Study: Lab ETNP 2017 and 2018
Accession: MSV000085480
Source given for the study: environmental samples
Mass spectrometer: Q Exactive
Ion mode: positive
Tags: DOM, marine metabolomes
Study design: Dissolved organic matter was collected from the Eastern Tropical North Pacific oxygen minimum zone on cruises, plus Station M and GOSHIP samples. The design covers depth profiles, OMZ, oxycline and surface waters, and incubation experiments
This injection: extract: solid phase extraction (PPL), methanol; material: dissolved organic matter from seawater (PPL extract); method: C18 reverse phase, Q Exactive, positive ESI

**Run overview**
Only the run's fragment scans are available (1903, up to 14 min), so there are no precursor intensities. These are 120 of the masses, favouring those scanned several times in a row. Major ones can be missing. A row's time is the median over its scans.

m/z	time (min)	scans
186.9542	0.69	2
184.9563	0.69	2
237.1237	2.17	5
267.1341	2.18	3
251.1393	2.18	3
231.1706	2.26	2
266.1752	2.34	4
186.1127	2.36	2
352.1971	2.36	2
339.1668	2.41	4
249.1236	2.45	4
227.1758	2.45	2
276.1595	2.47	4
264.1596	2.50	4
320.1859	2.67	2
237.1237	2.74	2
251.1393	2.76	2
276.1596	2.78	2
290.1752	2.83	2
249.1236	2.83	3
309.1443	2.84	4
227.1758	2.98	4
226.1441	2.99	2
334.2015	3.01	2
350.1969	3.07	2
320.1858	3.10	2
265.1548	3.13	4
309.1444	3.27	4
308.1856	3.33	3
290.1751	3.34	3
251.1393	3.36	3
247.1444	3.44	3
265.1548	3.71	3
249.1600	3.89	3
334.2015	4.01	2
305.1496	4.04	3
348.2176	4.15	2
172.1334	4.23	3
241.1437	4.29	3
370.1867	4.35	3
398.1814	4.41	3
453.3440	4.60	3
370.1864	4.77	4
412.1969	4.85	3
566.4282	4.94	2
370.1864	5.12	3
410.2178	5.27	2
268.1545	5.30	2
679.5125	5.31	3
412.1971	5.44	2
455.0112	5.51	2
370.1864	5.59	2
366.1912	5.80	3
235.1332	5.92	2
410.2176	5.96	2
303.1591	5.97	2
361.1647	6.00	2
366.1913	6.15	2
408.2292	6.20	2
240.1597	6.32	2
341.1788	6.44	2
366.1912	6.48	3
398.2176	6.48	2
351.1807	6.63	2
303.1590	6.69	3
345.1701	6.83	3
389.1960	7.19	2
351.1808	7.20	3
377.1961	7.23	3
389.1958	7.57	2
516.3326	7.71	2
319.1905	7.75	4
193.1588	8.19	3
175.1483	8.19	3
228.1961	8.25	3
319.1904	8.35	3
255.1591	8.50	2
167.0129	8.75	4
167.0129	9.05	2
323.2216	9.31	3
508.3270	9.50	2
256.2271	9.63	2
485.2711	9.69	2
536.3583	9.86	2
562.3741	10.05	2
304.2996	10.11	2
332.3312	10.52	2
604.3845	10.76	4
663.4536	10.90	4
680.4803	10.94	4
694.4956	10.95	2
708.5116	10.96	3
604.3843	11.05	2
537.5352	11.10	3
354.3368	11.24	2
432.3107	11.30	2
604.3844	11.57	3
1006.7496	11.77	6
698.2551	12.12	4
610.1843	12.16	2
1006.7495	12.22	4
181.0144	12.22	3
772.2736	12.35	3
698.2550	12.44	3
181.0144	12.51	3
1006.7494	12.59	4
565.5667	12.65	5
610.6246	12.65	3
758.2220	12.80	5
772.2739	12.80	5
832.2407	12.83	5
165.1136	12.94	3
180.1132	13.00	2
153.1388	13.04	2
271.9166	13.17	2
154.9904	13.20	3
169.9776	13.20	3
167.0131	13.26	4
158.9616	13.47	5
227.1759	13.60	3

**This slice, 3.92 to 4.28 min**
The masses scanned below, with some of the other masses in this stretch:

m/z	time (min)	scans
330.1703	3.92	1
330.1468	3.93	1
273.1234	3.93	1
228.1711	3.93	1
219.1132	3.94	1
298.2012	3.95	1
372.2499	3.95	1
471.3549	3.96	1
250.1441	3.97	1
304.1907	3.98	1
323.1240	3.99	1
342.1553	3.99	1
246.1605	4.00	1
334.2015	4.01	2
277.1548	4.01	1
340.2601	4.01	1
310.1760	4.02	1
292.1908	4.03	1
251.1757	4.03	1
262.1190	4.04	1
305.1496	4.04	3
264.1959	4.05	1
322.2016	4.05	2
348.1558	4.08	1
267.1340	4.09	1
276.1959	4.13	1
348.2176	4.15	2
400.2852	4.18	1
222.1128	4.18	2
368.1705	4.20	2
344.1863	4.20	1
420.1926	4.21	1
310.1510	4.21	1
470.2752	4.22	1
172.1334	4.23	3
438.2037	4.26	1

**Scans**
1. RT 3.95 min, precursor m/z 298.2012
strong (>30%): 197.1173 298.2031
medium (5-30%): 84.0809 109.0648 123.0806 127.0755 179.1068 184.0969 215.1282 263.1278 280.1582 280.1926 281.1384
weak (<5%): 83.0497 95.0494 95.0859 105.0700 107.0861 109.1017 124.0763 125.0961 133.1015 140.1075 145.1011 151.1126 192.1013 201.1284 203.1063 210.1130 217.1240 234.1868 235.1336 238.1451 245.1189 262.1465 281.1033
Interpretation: Tentative composition C16H28NO4+. Estimated probability 0.68.
Fragment ions: 84.0809: C5H10N+ | 95.0859: C7H11+ | 107.0861: C8H11+ (C8H17NO4 lost) | 109.0648: C7H9O+ (C9H19NO3 lost) | 109.1017: C8H13+ (C8H15NO4 lost) | 123.0806: C8H11O+ (C8H17NO3 lost) | 127.0755: C7H11O2+ (C9H17NO2 lost) | 151.1126: C10H15O+ (C6H13NO3 lost) | 179.1068: C11H15O2+ (C5H13NO2 lost) | 184.0969: C9H14NO3+ (C7H14O lost) | 197.1173: C11H17O3+ (C5H11NO lost) | 215.1282: C11H19O4+ (C5H9N lost) | 298.2031: C16H28NO4+ (precursor)

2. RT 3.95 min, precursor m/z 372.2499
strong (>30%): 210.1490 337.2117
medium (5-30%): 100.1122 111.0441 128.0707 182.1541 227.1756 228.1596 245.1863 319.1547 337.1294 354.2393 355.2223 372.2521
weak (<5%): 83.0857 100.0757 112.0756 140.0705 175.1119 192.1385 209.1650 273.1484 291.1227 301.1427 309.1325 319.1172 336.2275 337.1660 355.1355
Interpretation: C18H34N3O5+; most likely C18H33N3O5 as [M+H]+. No structure assigned. Estimated probability 0.76.
Fragment ions: 100.1122: C6H14N+ | 111.0441: C6H7O2+ | 128.0707: C6H10NO2+ | 140.0705: C7H10NO2+ | 182.1541: C11H20NO+ (C7H14N2O4 lost) | 209.1650: C12H21N2O+ (C6H13NO4 lost) | 210.1490: C12H20NO2+ (C6H14N2O3 lost) | 227.1756: C12H23N2O2+ (C6H11NO3 lost) | 228.1596: C12H22NO3+ (C6H12N2O2 lost) | 245.1863: C12H25N2O3+ (C6H9NO2 lost) | 337.2117: C18H29N2O4+ (H2O + NH3 lost) | 354.2393: C18H32N3O4+ (H2O lost) | 355.2223: C18H31N2O5+ (NH3 lost) | 372.2521: C18H34N3O5+ (precursor)

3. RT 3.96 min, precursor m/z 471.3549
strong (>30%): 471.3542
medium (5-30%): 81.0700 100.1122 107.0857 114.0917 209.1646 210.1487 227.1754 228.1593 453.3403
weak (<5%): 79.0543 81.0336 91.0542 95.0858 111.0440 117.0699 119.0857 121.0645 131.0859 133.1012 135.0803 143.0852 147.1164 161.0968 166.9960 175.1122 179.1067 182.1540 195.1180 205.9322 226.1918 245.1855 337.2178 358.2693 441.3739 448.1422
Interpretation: Tentative composition C24H47N4O5+. Estimated probability 0.56.
Fragment ions: 79.0543: C6H7+ | 81.0336: C5H5O+ | 81.0700: C6H9+ | 91.0542: C7H7+ | 95.0858: C7H11+ | 100.1122: C6H14N+ | 107.0857: C8H11+ | 111.0440: C6H7O2+ | 114.0917: C6H12NO+ | 117.0699: C9H9+ | 119.0857: C9H11+ | 121.0645: C8H9O+ | 131.0859: C10H11+ | 133.1012: C10H13+ | 135.0803: C9H11O+ | 143.0852: C11H11+ | 147.1164: C11H15+ | 161.0968: C11H13O+ | 175.1122: C12H15O+ | 179.1067: C11H15O2+ | 182.1540: C11H20NO+ | 209.1646: C12H21N2O+ | 210.1487: C12H20NO2+ | 226.1918: C12H24N3O+ | 227.1754: C12H23N2O2+ | 228.1593: C12H22NO3+ | 245.1855: C12H25N2O3+ | 358.2693: C18H36N3O4+ (C6H11NO lost) | 471.3542: C24H47N4O5+ (precursor)

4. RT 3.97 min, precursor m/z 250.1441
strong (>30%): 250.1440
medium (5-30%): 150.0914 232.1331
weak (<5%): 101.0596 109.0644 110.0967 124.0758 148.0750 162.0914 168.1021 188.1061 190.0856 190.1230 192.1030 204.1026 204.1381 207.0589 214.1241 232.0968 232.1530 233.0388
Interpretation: The ion is C14H20NO3+. Estimated probability 1.00.
Fragment ions: 101.0596: C5H9O2+ (C9H11NO lost) | 150.0914: C9H12NO+ (C5H8O2 lost) | 190.1230: C12H16NO+ (C2H4O2 lost) | 204.1026: C12H14NO2+ (C2H6O lost) | 204.1381: C13H18NO+ (CH2O2 lost) | 232.1331: C14H18NO2+ (H2O lost) | 250.1440: C14H20NO3+ (precursor)

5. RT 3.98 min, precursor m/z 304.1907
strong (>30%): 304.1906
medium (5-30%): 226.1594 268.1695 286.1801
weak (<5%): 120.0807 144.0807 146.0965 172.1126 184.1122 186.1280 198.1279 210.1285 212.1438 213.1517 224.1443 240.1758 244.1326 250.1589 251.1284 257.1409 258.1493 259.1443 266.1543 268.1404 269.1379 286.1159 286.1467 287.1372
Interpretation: The ion is C18H26NO3+. Estimated probability 0.99.
Fragment ions: 120.0807: C8H10N+ (C10H16O3 lost) | 144.0807: C10H10N+ (C8H16O3 lost) | 146.0965: C10H12N+ (C8H14O3 lost) | 172.1126: C12H14N+ (C6H12O3 lost) | 184.1122: C13H14N+ (C5H12O3 lost) | 198.1279: C14H16N+ (C4H10O3 lost) | 210.1285: C15H16N+ | 212.1438: C15H18N+ (C3H8O3 lost) | 213.1517: C15H19N+• | 224.1443: C16H18N+ | 226.1594: C16H20N+ (C2H6O3 lost) | 240.1758: C17H22N+ (CH2O2 + H2O lost) | 258.1493: C16H20NO2+ (C2H6O lost) | 268.1695: C18H22NO+ (2 H2O lost) | 286.1801: C18H24NO2+ (H2O lost) | 304.1906: C18H26NO3+ (precursor)

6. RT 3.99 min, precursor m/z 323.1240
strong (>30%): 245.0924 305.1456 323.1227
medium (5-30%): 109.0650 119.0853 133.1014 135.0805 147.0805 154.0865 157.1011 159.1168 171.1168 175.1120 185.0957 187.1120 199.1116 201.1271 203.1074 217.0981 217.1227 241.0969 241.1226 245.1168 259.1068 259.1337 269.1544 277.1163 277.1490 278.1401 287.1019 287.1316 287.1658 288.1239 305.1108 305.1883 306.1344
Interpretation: Tentative composition C15H19N2O6+. Estimated probability 0.64.
Fragment ions: 109.0650: C7H9O+ | 119.0853: C9H11+ | 133.1014: C10H13+ (C5H6N2O6 lost) | 135.0805: C9H11O+ (C6H8N2O5 lost) | 147.0805: C10H11O+ (C5H8N2O5 lost) | 154.0865: C8H12NO2+ (C7H7NO4 lost) | 157.1011: C12H13+ (C3H6N2O6 lost) | 159.1168: C12H15+ (C3H4N2O6 lost) | 171.1168: C13H15+ (C2H4N2O6 lost) | 175.1120: C12H15O+ (C3H4N2O5 lost) | 185.0957: C13H13O+ (C2H6N2O5 lost) | 187.1120: C13H15O+ (C2H4N2O5 lost) | 199.1116: C14H15O+ (CH4N2O5 lost) | 201.1271: C14H17O+ (CH2N2O5 lost) | 203.1074: C13H15O2+ (C2H4N2O4 lost) | 217.0981: C12H13N2O2+ (C3H6O4 lost) | 217.1227: C14H17O2+ (CH2N2O4 lost) | 241.0969: C14H13N2O2+ | 245.0924: C13H13N2O3+ (C2H6O3 lost) | 259.1068: C14H15N2O3+ (CH2O2 + H2O lost) | 287.1019: C15H15N2O4+ (2 H2O lost) | 323.1227: C15H19N2O6+ (precursor)

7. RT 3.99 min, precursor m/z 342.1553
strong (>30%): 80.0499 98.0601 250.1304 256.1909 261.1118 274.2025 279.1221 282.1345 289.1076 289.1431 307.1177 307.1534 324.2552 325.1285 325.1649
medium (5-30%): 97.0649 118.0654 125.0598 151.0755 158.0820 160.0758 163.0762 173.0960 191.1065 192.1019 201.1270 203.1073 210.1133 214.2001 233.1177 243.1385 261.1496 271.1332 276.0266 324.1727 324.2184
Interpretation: Tentative composition C16H24NO7+. Estimated probability 0.65.
Fragment ions: 97.0649: C6H9O+ | 125.0598: C7H9O2+ | 151.0755: C9H11O2+ (C7H13NO5 lost) | 158.0820: C7H12NO3+ (C9H12O4 lost) | 160.0758: C10H10NO+ (C6H14O6 lost) | 163.0762: C10H11O2+ (C6H13NO5 lost) | 173.0960: C12H13O+ (C4H11NO6 lost) | 191.1065: C12H15O2+ (C4H9NO5 lost) | 192.1019: C11H14NO2+ (C5H10O5 lost) | 201.1270: C14H17O+ (C2H7NO6 lost) | 203.1073: C13H15O2+ (C3H9NO5 lost) | 210.1133: C11H16NO3+ (C5H8O4 lost) | 233.1177: C14H17O3+ (C2H7NO4 lost) | 261.1118: C15H17O4+ | 279.1221: C15H19O5+ (CH5NO2 lost) | 282.1345: C14H20NO5+ (C2H4O2 lost) | 289.1076: C16H17O5+ (2 H2O + NH3 lost) | 307.1177: C16H19O6+ (H2O + NH3 lost) | 325.1285: C16H21O7+ (NH3 lost)

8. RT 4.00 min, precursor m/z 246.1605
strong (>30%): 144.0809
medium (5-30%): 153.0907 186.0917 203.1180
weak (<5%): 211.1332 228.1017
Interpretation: [M+H]+ of C14H19N3O, probably N-[2-(1H-indol-3-yl)ethyl]-3-(methylamino)propanamide, CNCCC(=O)NCCc1c[nH]c2ccccc12. Estimated probability 0.72.
Ranked candidates for C14H19N3O [M+H]+: N-[2-(1H-indol-3-yl)ethyl]-3-(methylamino)propanamide, CNCCC(=O)NCCc1c[nH]c2ccccc12, p=72% | something else, p=28%
Fragment ions: 144.0809: C10H10N+ from *CCc1c[nH]c2ccccc12 | 186.0917: C12H12NO+ (C2H8N2 lost) | 203.1180: C12H15N2O+ (C2H5N lost)

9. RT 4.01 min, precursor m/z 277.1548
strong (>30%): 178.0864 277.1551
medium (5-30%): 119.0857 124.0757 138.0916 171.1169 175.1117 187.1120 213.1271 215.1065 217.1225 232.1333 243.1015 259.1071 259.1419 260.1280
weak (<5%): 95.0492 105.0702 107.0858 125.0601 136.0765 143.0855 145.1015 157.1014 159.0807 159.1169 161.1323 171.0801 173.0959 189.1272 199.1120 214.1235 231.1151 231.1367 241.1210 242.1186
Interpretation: The ion is C15H21N2O3+. Estimated probability 0.91.
Fragment ions: 95.0492: C6H7O+ (C9H14N2O2 lost) | 105.0702: C8H9+ (C7H12N2O3 lost) | 107.0858: C8H11+ (C7H10N2O3 lost) | 119.0857: C9H11+ (C6H10N2O3 lost) | 124.0757: C7H10NO+ (C8H11NO2 lost) | 125.0601: C7H9O2+ (C8H12N2O lost) | 136.0765: C8H10NO+ (C7H11NO2 lost) | 138.0916: C8H12NO+ (C7H9NO2 lost) | 143.0855: C11H11+ (C4H10N2O3 lost) | 145.1015: C11H13+ (C4H8N2O3 lost) | 157.1014: C12H13+ (C3H8N2O3 lost) | 159.0807: C11H11O+ (C4H10N2O2 lost) | 159.1169: C12H15+ (C3H6N2O3 lost) | 161.1323: C12H17+ (C3H4N2O3 lost) | 171.0801: C12H11O+ (C3H10N2O2 lost) | 171.1169: C13H15+ (C2H6N2O3 lost) | 173.0959: C12H13O+ (C3H8N2O2 lost) | 175.1117: C12H15O+ (C3H6N2O2 lost) | 178.0864: C10H12NO2+ (C5H9NO lost) | 187.1120: C13H15O+ (C2H6N2O2 lost) | 189.1272: C13H17O+ (C2H4N2O2 lost) | 199.1120: C14H15O+ (CH6N2O2 lost) | 214.1235: C14H16NO+ (CH5NO2 lost) | 215.1065: C14H15O2+ (CH6N2O lost) | 217.1225: C14H17O2+ (CH4N2O lost) | 232.1333: C14H18NO2+ (CH3NO lost) | 242.1186: C15H16NO2+ (H2O + NH3 lost) | 260.1280: C15H18NO3+ (NH3 lost) | 277.1551: C15H21N2O3+ (precursor)

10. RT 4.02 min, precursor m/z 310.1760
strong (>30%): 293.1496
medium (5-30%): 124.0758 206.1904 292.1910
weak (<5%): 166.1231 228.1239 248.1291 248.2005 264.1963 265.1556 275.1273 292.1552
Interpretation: Tentative composition C15H24N3O4+. Estimated probability 0.65.
Fragment ions: 124.0758: C7H10NO+ (C8H14N2O3 lost) | 206.1904: C14H24N+ (CN2O4 lost) | 293.1496: C15H21N2O4+ (NH3 lost)

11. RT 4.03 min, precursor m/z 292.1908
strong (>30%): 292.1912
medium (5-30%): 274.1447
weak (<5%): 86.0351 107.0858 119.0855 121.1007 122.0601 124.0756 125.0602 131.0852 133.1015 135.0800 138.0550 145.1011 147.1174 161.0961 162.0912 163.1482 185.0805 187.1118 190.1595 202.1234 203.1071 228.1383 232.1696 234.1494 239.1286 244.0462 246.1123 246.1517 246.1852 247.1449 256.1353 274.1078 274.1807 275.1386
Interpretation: Tentative composition C17H26NO3+.

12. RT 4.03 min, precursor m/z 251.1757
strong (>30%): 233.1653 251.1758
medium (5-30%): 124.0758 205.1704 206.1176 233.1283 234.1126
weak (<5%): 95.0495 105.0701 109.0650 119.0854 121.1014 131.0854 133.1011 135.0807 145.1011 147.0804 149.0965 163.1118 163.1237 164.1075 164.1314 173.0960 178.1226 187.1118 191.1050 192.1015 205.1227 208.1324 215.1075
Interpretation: C14H23N2O2+; most likely C14H22N2O2 as [M+H]+. No structure assigned. Estimated probability 0.96.
Fragment ions: 124.0758: C7H10NO+ (C7H13NO lost) | 145.1011: C11H13+ (C3H10N2O2 lost) | 163.1118: C11H15O+ (C3H8N2O lost) | 164.1075: C10H14NO+ (C4H9NO lost) | 173.0960: C12H13O+ | 187.1118: C13H15O+ | 192.1015: C11H14NO2+ (C3H9N lost) | 205.1704: C13H21N2+ (CH2O2 lost) | 206.1176: C12H16NO2+ (C2H7N lost) | 233.1653: C14H21N2O+ (H2O lost) | 251.1758: C14H23N2O2+ (precursor)

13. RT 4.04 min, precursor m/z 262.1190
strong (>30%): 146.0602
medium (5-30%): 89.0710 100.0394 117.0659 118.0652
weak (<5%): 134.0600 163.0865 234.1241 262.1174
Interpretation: C13H16N3O3+; most likely C13H15N3O3 as [M+H]+. No structure assigned. Estimated probability 0.78.
Fragment ions: 89.0710: C3H9N2O+ (C10H7NO2 lost) | 100.0394: C4H6NO2+ (C9H10N2O lost) | 117.0659: C4H9N2O2+ (C9H7NO lost) | 118.0652: C8H8N+ (C5H8N2O3 lost) | 134.0600: C8H8NO+ (C5H8N2O2 lost) | 146.0602: C9H8NO+ (C4H8N2O2 lost) | 262.1174: C13H16N3O3+ (precursor)

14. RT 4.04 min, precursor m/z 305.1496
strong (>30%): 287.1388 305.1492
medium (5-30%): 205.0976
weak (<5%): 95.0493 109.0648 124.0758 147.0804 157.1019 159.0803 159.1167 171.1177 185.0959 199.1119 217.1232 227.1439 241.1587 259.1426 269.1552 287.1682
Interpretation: Tentative composition C16H21N2O4+. Estimated probability 0.63.
Fragment ions: 205.0976: C11H13N2O2+ (C5H8O2 lost) | 287.1388: C16H19N2O3+ (H2O lost) | 305.1492: C16H21N2O4+ (precursor)

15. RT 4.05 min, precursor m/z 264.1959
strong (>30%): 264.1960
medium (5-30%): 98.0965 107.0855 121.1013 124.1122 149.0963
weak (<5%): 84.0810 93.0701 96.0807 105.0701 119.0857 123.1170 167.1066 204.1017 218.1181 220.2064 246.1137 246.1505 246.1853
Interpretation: The ion is C16H26NO2+. Estimated probability 1.00.
Fragment ions: 84.0810: C5H10N+ (C11H16O2 lost) | 93.0701: C7H9+ (C9H17NO2 lost) | 96.0807: C6H10N+ (C10H16O2 lost) | 98.0965: C6H12N+ (C10H14O2 lost) | 105.0701: C8H9+ (C8H17NO2 lost) | 107.0855: C8H11+ (C8H15NO2 lost) | 119.0857: C9H11+ (C7H15NO2 lost) | 121.1013: C9H13+ (C7H13NO2 lost) | 123.1170: C9H15+ (C7H11NO2 lost) | 124.1122: C8H14N+ (C8H12O2 lost) | 149.0963: C10H13O+ (C6H13NO lost) | 167.1066: C10H15O2+ (C6H11N lost) | 220.2064: C15H26N+ (CO2 lost) | 246.1853: C16H24NO+ (H2O lost) | 264.1960: C16H26NO2+ (precursor)

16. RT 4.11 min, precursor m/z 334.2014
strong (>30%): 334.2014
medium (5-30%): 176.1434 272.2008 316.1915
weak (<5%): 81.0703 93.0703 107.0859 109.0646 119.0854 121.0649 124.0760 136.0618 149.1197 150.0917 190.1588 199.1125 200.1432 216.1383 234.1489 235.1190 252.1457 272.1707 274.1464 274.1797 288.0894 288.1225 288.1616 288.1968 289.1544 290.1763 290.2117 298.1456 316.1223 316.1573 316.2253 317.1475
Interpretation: C19H28NO4+; most likely C19H27NO4 as [M+H]+. No structure assigned. Estimated probability 0.75.
Fragment ions: 124.0760: C7H10NO+ | 176.1434: C12H18N+ (C7H10O4 lost) | 190.1588: C13H20N+ (C6H8O4 lost) | 234.1489: C14H20NO2+ (C5H8O2 lost) | 272.2008: C18H26NO+ (CH2O3 lost) | 274.1797: C17H24NO2+ (C2H4O2 lost) | 288.1968: C18H26NO2+ (CH2O2 lost) | 316.1915: C19H26NO3+ (H2O lost) | 334.2014: C19H28NO4+ (precursor)

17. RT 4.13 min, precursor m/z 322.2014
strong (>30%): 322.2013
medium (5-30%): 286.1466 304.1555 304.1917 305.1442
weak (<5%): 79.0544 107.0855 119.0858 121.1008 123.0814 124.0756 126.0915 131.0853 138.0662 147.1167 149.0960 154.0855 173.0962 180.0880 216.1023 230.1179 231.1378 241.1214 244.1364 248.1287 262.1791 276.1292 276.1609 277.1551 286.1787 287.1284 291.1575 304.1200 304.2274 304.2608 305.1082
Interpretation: C18H28NO4+; most likely C18H27NO4 as [M+H]+. No structure assigned.

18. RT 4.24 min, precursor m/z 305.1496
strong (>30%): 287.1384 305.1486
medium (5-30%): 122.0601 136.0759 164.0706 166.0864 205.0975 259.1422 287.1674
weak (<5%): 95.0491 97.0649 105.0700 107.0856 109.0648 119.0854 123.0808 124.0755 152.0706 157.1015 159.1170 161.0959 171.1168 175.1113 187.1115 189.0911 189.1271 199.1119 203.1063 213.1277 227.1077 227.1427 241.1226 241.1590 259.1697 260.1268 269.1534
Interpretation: The ion is C16H21N2O4+. Estimated probability 0.99.
Fragment ions: 95.0491: C6H7O+ | 97.0649: C6H9O+ | 105.0700: C8H9+ | 107.0856: C8H11+ (C8H10N2O4 lost) | 109.0648: C7H9O+ (C9H12N2O3 lost) | 119.0854: C9H11+ (C7H10N2O4 lost) | 122.0601: C7H8NO+ (C9H13NO3 lost) | 123.0808: C8H11O+ (C8H10N2O3 lost) | 124.0755: C7H10NO+ (C9H11NO3 lost) | 136.0759: C8H10NO+ (C8H11NO3 lost) | 152.0706: C8H10NO2+ (C8H11NO2 lost) | 157.1015: C12H13+ (C4H8N2O4 lost) | 159.1170: C12H15+ (C4H6N2O4 lost) | 161.0959: C11H13O+ (C5H8N2O3 lost) | 164.0706: C9H10NO2+ (C7H11NO2 lost) | 166.0864: C9H12NO2+ (C7H9NO2 lost) | 171.1168: C13H15+ (C3H6N2O4 lost) | 175.1113: C12H15O+ (C4H6N2O3 lost) | 187.1115: C13H15O+ (C3H6N2O3 lost) | 189.0911: C12H13O2+ (C4H8N2O2 lost) | 189.1271: C13H17O+ (C3H4N2O3 lost) | 199.1119: C14H15O+ (C2H6N2O3 lost) | 203.1063: C13H15O2+ (C3H6N2O2 lost) | 205.0975: C11H13N2O2+ (C5H8O2 lost) | 213.1277: C15H17O+ (CH4N2O3 lost) | 227.1077: C15H15O2+ (CH6N2O2 lost) | 287.1384: C16H19N2O3+ (H2O lost) | 305.1486: C16H21N2O4+ (precursor)

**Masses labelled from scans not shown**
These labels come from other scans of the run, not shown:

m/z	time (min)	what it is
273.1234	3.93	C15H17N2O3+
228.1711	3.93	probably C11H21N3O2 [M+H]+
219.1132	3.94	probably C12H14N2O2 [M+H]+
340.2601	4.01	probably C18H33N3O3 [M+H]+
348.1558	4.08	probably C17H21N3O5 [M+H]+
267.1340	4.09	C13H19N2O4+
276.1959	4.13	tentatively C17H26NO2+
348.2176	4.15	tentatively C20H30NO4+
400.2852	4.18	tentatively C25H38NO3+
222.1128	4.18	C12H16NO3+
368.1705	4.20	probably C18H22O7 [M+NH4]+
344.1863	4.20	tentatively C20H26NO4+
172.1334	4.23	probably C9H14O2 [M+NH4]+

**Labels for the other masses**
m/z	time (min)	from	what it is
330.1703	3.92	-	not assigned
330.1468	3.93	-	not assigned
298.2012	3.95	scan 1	tentatively C16H28NO4+
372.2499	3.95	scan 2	probably C18H33N3O5 [M+H]+
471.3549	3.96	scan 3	tentatively C24H47N4O5+
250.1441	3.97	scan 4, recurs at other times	C14H20NO3+ (perhaps background, or a peak's tail)
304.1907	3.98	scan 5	C18H26NO3+
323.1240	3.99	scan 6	tentatively C15H19N2O6+
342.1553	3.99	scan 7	tentatively C16H24NO7+
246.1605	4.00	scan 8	likely N-[2-(1H-indol-3-yl)ethyl]-3-(methylamino)propanamide, C14H19N3O [M+H]+
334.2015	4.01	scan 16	probably C19H27NO4 [M+H]+
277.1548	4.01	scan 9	C15H21N2O3+
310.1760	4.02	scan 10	tentatively C15H24N3O4+
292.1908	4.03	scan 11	tentatively C17H26NO3+
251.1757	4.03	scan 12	probably C14H22N2O2 [M+H]+
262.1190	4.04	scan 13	probably C13H15N3O3 [M+H]+
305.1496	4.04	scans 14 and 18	tentatively C16H21N2O4+
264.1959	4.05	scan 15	C16H26NO2+
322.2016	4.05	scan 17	probably C18H27NO4 [M+H]+
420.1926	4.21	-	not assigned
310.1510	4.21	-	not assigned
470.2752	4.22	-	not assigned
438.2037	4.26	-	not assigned